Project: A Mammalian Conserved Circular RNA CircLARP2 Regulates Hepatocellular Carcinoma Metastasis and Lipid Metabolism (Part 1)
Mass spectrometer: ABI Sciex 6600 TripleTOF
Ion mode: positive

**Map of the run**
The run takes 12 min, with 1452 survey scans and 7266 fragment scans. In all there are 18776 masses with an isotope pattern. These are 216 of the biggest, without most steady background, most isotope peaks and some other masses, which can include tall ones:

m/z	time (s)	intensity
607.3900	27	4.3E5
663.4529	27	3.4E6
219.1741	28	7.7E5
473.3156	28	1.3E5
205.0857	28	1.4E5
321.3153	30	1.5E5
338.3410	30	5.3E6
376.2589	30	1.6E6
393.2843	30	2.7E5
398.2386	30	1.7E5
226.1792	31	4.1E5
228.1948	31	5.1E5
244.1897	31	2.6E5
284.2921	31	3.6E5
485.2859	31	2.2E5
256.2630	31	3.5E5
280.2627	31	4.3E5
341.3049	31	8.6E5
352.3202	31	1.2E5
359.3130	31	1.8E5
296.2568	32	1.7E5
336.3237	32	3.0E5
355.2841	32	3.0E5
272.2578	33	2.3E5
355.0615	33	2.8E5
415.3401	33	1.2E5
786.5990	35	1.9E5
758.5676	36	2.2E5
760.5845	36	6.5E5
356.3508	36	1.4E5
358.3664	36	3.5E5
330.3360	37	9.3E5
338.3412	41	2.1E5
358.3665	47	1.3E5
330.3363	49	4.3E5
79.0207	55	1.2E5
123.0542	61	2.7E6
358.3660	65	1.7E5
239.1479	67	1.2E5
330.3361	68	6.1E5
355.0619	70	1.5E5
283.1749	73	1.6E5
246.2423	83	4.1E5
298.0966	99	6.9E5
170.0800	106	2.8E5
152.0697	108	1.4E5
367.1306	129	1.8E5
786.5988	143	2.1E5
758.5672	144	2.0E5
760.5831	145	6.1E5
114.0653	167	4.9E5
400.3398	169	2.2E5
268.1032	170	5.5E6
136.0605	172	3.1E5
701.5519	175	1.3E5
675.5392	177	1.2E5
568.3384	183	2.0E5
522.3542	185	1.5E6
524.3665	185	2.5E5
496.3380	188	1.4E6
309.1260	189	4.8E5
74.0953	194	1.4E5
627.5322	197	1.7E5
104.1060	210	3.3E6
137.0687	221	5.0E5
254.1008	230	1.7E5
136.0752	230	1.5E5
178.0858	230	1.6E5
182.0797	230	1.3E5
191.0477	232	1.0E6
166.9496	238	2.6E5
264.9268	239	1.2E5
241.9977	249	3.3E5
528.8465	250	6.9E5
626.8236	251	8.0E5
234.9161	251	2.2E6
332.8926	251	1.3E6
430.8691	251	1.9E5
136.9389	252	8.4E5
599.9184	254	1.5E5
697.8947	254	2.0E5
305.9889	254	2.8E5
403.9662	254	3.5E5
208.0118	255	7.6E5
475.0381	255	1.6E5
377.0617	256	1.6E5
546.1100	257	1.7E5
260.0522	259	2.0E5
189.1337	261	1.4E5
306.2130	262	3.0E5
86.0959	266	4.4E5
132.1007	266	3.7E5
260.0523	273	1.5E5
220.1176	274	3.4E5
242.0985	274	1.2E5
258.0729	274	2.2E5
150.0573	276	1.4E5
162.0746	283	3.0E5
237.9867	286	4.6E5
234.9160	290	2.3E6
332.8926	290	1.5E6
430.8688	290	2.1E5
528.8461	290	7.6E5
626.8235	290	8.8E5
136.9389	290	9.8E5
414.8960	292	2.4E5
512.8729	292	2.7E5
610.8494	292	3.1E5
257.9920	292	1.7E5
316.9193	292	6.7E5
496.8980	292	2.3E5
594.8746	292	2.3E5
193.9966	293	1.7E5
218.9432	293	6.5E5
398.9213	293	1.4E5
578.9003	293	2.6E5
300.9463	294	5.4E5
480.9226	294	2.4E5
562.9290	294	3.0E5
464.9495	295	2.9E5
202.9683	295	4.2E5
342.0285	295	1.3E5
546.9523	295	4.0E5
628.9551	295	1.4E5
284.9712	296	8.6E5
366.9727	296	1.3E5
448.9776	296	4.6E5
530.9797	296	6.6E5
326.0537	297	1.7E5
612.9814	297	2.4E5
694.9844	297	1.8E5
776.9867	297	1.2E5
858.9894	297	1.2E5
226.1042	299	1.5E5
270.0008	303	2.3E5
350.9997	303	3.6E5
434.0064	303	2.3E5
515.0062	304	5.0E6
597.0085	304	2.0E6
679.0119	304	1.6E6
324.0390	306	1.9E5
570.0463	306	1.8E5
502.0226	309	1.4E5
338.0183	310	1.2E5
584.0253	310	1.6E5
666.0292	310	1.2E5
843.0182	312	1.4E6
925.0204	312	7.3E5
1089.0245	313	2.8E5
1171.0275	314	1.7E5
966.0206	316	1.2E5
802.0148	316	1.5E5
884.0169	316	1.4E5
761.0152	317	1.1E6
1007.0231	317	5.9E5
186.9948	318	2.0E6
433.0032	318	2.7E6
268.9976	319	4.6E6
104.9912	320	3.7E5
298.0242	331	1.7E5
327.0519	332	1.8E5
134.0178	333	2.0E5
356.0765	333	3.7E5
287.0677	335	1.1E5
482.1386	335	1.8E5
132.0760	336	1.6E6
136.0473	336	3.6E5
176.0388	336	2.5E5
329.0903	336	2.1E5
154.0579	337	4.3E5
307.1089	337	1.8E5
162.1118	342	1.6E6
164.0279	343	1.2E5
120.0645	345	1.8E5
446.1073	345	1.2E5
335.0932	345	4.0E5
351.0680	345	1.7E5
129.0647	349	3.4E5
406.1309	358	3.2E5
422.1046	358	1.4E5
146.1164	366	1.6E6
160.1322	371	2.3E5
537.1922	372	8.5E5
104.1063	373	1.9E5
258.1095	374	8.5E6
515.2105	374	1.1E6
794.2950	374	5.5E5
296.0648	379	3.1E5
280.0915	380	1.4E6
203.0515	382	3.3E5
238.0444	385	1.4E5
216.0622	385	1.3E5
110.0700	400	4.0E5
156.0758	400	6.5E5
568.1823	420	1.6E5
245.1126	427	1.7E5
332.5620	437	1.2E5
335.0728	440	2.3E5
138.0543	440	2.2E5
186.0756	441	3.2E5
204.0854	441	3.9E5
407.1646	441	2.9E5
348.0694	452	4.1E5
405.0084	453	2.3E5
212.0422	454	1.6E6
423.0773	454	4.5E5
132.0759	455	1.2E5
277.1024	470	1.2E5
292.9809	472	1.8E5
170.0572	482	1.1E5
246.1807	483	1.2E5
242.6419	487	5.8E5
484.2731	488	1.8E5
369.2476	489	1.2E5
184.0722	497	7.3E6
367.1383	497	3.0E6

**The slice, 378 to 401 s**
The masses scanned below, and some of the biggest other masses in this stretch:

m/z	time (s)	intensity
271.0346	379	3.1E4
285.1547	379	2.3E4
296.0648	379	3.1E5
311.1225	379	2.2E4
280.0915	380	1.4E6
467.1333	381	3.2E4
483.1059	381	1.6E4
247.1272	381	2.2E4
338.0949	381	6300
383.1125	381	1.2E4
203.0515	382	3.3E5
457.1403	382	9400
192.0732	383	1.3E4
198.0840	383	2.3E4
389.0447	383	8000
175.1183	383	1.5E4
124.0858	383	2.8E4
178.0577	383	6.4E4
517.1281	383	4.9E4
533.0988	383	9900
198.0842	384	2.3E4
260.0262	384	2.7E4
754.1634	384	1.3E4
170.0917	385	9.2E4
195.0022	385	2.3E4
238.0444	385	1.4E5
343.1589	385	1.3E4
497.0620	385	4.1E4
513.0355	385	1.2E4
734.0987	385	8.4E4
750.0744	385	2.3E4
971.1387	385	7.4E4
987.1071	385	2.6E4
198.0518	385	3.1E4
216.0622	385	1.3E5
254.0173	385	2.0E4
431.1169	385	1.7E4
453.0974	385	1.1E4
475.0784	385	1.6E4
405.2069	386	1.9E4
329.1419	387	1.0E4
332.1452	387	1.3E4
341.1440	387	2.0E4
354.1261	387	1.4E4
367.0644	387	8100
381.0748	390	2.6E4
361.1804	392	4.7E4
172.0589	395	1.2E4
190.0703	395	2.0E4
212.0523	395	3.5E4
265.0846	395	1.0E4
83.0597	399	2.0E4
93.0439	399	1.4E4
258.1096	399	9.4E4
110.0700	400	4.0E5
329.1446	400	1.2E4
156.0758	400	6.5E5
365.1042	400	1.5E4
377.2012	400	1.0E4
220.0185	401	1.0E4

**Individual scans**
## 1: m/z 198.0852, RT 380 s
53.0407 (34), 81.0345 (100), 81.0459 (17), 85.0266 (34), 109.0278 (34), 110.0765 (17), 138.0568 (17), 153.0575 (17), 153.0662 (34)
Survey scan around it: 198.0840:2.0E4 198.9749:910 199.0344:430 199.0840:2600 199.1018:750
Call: [M+Na]+ of C6H13N3O3, probably Citrulline, NC(=O)NCCCC(N)C(=O)O. Confidence 0.85. Class: Carboxylic acids and derivatives. This ion alone may not settle the call.
Peak assignments:
81.0345: C5H5O+
81.0459: C4H5N2+
85.0266: C2H6NaO2+

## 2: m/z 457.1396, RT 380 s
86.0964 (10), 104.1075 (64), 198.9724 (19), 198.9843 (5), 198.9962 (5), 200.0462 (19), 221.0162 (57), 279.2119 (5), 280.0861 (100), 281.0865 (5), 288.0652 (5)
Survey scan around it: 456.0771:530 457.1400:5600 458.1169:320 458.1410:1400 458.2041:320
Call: Low-mass fragments fit 104.1075 C5H14NO+, 86.0964 C5H12N+. Often a marker: 104.1075 (choline); isomers are possible. Formula: undetermined. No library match.

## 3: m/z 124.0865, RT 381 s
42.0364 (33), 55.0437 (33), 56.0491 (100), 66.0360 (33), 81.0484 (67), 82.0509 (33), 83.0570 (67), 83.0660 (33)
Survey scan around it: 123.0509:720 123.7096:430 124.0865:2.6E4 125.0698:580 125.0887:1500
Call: The ion is C6H10N3+. This scan alone may not settle the call. Some main peaks are unassigned, so the spectrum may be mixed.

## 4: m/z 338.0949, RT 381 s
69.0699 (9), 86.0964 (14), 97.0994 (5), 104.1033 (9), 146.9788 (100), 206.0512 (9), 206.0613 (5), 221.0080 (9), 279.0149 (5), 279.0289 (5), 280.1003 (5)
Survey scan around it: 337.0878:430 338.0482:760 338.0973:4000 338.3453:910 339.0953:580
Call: Low-mass fragments fit 86.0964 C5H12N+, 69.0699 C5H9+. Formula: undetermined. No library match.

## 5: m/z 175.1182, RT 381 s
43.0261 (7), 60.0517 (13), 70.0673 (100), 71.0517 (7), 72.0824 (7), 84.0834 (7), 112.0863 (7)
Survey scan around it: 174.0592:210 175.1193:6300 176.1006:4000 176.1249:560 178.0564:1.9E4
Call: The ion is C6H15N4O2+. This scan alone may not settle the call. Some main peaks are unassigned, so the spectrum may be mixed.

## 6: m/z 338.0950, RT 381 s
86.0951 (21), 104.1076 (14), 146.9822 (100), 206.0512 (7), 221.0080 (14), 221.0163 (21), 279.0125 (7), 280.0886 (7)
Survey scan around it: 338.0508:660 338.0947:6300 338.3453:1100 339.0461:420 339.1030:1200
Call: Low-mass fragments fit 104.1076 C5H14NO+, 86.0951 C5H12N+. Often a marker: 86.0951 (leucine or isoleucine immonium); isomers are possible. Formula: undetermined. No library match.

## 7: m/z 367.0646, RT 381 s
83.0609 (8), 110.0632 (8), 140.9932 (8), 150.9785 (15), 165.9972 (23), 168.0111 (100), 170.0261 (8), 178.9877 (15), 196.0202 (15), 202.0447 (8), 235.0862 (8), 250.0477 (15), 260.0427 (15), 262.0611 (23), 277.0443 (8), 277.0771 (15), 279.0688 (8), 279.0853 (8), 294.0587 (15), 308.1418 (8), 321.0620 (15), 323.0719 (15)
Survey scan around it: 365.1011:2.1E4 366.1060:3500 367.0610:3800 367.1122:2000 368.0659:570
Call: Mass differences fit CH2O2 to 321.0620. Low-mass fragments fit 83.0609 C4H7N2+. Formula candidates: C10H16N4O9P+, score 0.45. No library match.

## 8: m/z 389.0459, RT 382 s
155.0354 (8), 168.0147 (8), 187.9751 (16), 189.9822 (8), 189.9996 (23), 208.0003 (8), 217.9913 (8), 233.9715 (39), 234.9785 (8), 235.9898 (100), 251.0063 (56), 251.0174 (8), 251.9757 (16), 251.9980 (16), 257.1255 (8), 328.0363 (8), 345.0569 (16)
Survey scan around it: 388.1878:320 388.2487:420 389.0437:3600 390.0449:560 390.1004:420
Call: Mass differences fit CO2 to 345.0569. Formula candidates: C10H15N4NaO9P+, score 0.23. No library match.

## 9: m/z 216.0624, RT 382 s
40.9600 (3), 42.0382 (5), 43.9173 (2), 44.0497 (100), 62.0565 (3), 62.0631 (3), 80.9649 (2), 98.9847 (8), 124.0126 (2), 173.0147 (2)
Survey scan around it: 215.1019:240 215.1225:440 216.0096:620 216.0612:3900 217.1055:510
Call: [M+H]+ of C5H14NO6P, probably glycerol-3-phosphoethanolamine, NCCOP(=O)(O)OCC(O)CO. Confidence 0.77.
Peak assignments:
44.0497: C2H6N+
98.9847: H4O4P+
Ranked candidates for C5H14NO6P [M+H]+:
glycerol-3-phosphoethanolamine, NCCOP(=O)(O)OCC(O)CO, p=0.77
something else, p=0.23

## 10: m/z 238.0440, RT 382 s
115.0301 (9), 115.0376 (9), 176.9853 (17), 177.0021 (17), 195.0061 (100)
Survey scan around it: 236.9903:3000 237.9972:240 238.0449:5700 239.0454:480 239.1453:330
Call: Comes out with scan 9, and the two masses fit one molecule, C5H14NO6P, as [M+H]+ there and [M+Na]+ here. That would make the ion C5H14NNaO6P+.

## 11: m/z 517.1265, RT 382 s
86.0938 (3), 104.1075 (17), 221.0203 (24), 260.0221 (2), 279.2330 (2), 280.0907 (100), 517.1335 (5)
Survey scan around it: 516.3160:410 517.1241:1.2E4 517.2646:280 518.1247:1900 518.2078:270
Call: Low-mass fragments fit 104.1075 C5H14NO+. Often a marker: 104.1075 (choline); isomers are possible. Formula candidates: C24H25N2O9S+, score 0.09. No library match.

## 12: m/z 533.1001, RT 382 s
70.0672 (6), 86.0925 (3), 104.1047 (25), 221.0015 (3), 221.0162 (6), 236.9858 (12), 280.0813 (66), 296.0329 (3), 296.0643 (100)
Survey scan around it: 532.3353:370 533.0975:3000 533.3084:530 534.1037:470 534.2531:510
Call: Formula candidates: C15H27N4O13P2+, score 0.14. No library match.

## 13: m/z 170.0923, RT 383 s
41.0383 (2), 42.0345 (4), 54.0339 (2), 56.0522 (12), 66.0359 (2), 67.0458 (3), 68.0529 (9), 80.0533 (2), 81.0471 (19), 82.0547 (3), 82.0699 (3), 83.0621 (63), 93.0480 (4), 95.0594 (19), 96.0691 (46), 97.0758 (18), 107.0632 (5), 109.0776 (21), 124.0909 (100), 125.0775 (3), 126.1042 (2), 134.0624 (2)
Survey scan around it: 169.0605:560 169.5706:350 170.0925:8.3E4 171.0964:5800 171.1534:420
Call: The ion is C7H12N3O2+. This scan alone may not settle the call. Some main peaks are unassigned, so the spectrum may be mixed.

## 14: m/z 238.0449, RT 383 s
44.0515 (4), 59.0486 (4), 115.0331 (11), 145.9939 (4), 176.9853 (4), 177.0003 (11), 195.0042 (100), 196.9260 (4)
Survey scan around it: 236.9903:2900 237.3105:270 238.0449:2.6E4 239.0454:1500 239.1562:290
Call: Appears at about the same time as scan 9, and the two masses fit one molecule, C5H14NO6P, as [M+H]+ there and [M+Na]+ here. Tentatively glycerol-3-phosphoethanolamine, NCCOP(=O)(O)OCC(O)CO (C5H14NO6P, [M+Na]+). This scan alone may not settle the call. Confidence 0.59.
Peak assignments:
195.0042: C3H9NaO6P+
Ranked candidates for C5H14NO6P [M+Na]+:
glycerol-3-phosphoethanolamine, NCCOP(=O)(O)OCC(O)CO, p=0.59
something else, p=0.41

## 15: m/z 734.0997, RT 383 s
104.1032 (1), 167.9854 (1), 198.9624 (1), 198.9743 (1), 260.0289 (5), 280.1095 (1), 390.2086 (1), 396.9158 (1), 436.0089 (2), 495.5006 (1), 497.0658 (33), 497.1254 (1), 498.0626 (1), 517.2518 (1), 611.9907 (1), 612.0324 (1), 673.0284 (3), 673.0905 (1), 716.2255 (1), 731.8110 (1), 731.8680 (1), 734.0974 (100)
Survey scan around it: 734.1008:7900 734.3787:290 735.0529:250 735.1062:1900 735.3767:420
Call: Formula candidates: C27H29NO21P+, score 0.17. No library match.

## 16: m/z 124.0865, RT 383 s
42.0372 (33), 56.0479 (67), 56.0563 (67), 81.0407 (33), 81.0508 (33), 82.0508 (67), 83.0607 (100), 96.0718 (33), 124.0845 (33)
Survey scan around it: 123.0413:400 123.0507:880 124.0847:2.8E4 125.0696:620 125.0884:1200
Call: The ion is C6H10N3+. This scan alone may not settle the call. Some main peaks are unassigned, so the spectrum may be mixed.

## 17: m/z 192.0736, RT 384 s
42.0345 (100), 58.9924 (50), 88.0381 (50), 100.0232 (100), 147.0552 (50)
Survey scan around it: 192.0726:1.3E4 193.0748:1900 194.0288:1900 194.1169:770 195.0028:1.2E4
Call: Best ion formula, uncertain: C7H11N3NaO2+. This ion alone may not settle the call. Confidence 0.87.
Peak assignments:
42.0345: C2H4N+
88.0381: C3H6NO2+

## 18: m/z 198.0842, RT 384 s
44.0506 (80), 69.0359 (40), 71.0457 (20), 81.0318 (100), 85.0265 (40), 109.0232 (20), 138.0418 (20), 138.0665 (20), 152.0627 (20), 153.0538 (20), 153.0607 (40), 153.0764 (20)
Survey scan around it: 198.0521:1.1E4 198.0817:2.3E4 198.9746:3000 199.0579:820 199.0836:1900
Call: [M+Na]+ of C6H13N3O3, probably Citrulline, NC(=O)NCCCC(N)C(=O)O. This ion alone may not settle the call. Confidence 0.85.
Peak assignments:
44.0506: C2H6N+
81.0318: C3H6NaO+
85.0265: C2H6NaO2+
138.0665: C6H8N3O+

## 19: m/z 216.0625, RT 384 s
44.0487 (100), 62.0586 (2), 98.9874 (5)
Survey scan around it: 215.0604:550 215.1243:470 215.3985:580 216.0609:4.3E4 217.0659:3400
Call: [M+H]+ of C5H14NO6P, probably glycerol-3-phosphoethanolamine, NCCOP(=O)(O)OCC(O)CO. Confidence 0.77.
Peak assignments:
44.0487: C2H6N+
Ranked candidates for C5H14NO6P [M+H]+:
glycerol-3-phosphoethanolamine, NCCOP(=O)(O)OCC(O)CO, p=0.77
something else, p=0.23

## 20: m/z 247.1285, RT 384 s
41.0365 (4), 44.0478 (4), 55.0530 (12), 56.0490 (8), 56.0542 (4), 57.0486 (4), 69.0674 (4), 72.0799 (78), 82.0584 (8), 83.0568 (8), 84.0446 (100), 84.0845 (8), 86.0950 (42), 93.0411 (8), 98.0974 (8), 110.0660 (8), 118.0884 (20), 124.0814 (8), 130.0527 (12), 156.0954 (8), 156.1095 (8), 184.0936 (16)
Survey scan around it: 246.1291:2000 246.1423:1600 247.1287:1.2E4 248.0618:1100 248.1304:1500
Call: Tentatively gamma-glutamylvaline, CC(C)C(NC(=O)CCC(N)C(=O)O)C(=O)O (C10H18N2O5, [M+H]+). Confidence 0.65. Class: Carboxylic acids and derivatives.
Peak assignments:
55.0530: C4H7+
56.0490: C3H6N+
72.0799: C4H10N+
84.0446: C4H6NO+
86.0950: C5H12N+
98.0974: C6H12N+
Ranked candidates for C10H18N2O5 [M+H]+:
gamma-glutamylvaline, CC(C)C(NC(=O)CCC(N)C(=O)O)C(=O)O, p=0.65
2-amino-5-[[(1S)-1-carboxybutyl]amino]-5-oxopentanoic acid, CCCC(NC(=O)CCC(N)C(=O)O)C(=O)O, p=0.04
something else, p=0.31

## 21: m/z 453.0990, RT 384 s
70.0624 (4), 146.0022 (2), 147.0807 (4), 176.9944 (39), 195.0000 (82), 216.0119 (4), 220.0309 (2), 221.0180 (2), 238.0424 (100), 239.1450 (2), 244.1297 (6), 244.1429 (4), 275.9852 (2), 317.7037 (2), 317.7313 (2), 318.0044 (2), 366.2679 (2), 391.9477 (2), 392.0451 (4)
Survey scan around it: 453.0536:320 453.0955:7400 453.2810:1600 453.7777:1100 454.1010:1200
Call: Appears at about the same time as scan 9, and the two masses fit one molecule, C5H14NO6P, as [M+H]+ there and [2M+Na]+ here. So this ion is probably C10H28N2NaO12P2+.
Peak assignments:
244.1297: C8H23NO5P+

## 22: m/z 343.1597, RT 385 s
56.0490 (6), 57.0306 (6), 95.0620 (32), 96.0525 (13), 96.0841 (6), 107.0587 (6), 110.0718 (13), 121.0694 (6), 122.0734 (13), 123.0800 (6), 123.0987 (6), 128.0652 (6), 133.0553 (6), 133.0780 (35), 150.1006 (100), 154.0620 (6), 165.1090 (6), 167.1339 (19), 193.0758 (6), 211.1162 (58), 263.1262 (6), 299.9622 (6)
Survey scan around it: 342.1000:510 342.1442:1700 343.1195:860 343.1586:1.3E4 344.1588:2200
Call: Mass differences fit C5H8O4 to 211.1162. Low-mass fragments fit 56.0490 C3H6N+. Formula: undetermined. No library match.

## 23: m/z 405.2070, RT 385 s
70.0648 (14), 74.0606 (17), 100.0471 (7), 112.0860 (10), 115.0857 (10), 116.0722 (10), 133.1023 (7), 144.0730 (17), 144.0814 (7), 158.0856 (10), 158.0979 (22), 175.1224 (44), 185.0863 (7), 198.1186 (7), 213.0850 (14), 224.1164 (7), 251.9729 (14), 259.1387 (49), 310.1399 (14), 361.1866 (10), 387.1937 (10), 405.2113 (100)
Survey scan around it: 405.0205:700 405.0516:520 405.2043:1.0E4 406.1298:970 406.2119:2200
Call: Low-mass fragments fit 144.0814 C10H10N+, 115.0857 C5H11N2O+, 74.0606 C3H8NO+, 70.0648 C4H8N+. Often a marker: 70.0648 (proline immonium); isomers are possible. Formula: undetermined. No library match.

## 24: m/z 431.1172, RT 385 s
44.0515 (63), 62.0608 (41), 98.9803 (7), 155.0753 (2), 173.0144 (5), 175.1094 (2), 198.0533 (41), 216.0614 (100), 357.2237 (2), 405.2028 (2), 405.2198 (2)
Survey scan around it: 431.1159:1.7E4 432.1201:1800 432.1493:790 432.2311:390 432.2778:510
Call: Appears at about the same time as scan 9, and together they fit one molecule, C5H14NO6P, as [M+H]+ there and [2M+H]+ here. That would make the ion C10H29N2O12P2+.
Peak assignments:
62.0608: C2H8NO+
198.0533: C5H13NO5P+
216.0614: C5H15NO6P+

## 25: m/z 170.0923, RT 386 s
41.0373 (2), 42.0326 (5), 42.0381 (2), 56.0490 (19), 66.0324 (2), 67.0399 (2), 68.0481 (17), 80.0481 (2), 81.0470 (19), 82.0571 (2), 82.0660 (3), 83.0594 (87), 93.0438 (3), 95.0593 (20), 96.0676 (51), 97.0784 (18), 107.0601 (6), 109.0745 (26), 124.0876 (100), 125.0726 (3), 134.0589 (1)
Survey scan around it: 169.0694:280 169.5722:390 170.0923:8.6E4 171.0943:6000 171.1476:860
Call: The ion is C7H12N3O2+. Confidence 1.00. Class: Carboxylic acids and derivatives.
Peak assignments:
42.0326: C2H4N+
56.0490: C3H6N+
68.0481: C4H6N+
83.0594: C4H7N2+
95.0593: C5H7N2+
107.0601: C6H7N2+
109.0745: C6H9N2+
124.0876: C6H10N3+

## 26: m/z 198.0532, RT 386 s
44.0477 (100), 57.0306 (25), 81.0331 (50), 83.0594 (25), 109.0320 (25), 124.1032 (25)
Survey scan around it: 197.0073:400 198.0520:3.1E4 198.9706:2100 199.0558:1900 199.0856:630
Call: Best ion formula, uncertain: C5H13NO5P+. This ion alone may not settle the call. Some main peaks are unassigned, so the spectrum may be mixed.

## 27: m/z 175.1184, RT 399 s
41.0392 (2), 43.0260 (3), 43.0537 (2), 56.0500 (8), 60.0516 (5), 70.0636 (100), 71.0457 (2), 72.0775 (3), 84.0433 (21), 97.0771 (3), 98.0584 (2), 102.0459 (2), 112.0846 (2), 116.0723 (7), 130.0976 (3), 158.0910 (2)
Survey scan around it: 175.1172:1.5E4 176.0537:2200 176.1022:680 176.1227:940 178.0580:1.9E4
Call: Level 3: C6H14N4O2 | [M+H]+ | Arginine or isomer | N=C(N)NCCCC(N)C(=O)O. Class: Carboxylic acids and derivatives.
Peak assignments:
70.0636: C4H8N+
130.0976: C5H12N3O+

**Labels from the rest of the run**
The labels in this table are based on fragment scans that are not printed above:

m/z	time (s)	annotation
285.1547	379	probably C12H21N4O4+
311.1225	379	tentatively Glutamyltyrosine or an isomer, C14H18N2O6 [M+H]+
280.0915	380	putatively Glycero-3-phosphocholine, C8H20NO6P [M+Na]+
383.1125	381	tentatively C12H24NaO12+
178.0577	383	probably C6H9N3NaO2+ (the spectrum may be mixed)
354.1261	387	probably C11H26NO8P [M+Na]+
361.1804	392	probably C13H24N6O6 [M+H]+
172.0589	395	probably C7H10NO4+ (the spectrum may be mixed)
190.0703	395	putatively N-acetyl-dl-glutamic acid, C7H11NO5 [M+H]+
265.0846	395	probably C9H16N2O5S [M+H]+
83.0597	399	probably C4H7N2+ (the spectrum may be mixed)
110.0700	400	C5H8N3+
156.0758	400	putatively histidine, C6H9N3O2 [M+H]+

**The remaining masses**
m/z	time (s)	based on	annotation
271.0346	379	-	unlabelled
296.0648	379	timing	probably [M+K]+ of the molecule that gives 280.0915 (putatively Glycero-3-phosphocholine)
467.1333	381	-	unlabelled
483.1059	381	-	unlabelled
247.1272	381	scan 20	tentatively gamma-glutamylvaline, C10H18N2O5 [M+H]+
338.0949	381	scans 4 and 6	unlabelled
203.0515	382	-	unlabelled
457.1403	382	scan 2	unlabelled
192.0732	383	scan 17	tentatively C7H11N3NaO2+
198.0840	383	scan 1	likely Citrulline, C6H13N3O3 [M+Na]+
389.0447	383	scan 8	unlabelled
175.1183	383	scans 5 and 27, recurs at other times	tentatively Arginine or an isomer, C6H14N4O2 [M+H]+ (perhaps background, or a peak's tail)
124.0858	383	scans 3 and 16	probably C6H10N3+ (the spectrum may be mixed)
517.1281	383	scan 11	unlabelled
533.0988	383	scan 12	unlabelled
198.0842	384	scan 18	likely Citrulline, C6H13N3O3 [M+Na]+
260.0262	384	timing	probably [M+2Na-H]+ of the molecule that gives 216.0622 (likely glycerol-3-phosphoethanolamine)
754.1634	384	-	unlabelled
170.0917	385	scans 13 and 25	probably C7H12N3O2+ (the spectrum may be mixed)
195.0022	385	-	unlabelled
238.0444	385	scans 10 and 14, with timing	probably [M+Na]+ of the molecule that gives 216.0622 (likely glycerol-3-phosphoethanolamine)
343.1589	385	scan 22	unlabelled
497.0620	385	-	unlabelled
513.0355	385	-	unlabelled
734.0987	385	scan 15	unlabelled
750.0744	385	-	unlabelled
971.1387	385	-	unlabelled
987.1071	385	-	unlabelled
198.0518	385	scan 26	tentatively C5H13NO5P+ (the spectrum may be mixed)
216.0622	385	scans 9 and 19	likely glycerol-3-phosphoethanolamine, C5H14NO6P [M+H]+
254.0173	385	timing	probably [M+K]+ of the molecule that gives 216.0622 (likely glycerol-3-phosphoethanolamine)
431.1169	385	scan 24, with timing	probably [2M+H]+ of the molecule that gives 216.0622 (likely glycerol-3-phosphoethanolamine)
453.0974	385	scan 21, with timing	probably [2M+Na]+ of the molecule that gives 216.0622 (likely glycerol-3-phosphoethanolamine)
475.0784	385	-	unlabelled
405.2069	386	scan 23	unlabelled
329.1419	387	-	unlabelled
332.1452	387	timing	probably [M+H]+ of the molecule that gives 354.1261 (C11H26NO8P)
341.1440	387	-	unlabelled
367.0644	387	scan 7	unlabelled
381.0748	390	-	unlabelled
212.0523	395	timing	probably [M+Na]+ of the molecule that gives 190.0703 (putatively N-acetyl-dl-glutamic acid)
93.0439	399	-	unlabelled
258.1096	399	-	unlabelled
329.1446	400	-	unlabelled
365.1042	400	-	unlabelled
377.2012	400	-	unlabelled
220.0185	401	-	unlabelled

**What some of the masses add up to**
- At 380 s, 2 masses probably come from one molecule, putatively Glycero-3-phosphocholine (C8H20NO6P): 280.0915 [M+Na]+ and 296.0648 [M+K]+.
- At 385 s, 6 masses probably come from one molecule, likely glycerol-3-phosphoethanolamine (C5H14NO6P): 216.0622 [M+H]+, 238.0444 [M+Na]+, 254.0173 [M+K]+, 260.0262 [M+2Na-H]+, 431.1169 [2M+H]+ and 453.0974 [2M+Na]+.
- At 387 s, 2 masses probably come from one molecule, C11H26NO8P: 354.1261 [M+Na]+ and 332.1452 [M+H]+.
- At 395 s, 2 masses probably come from one molecule, putatively N-acetyl-dl-glutamic acid (C7H11NO5): 190.0703 [M+H]+ and 212.0523 [M+Na]+.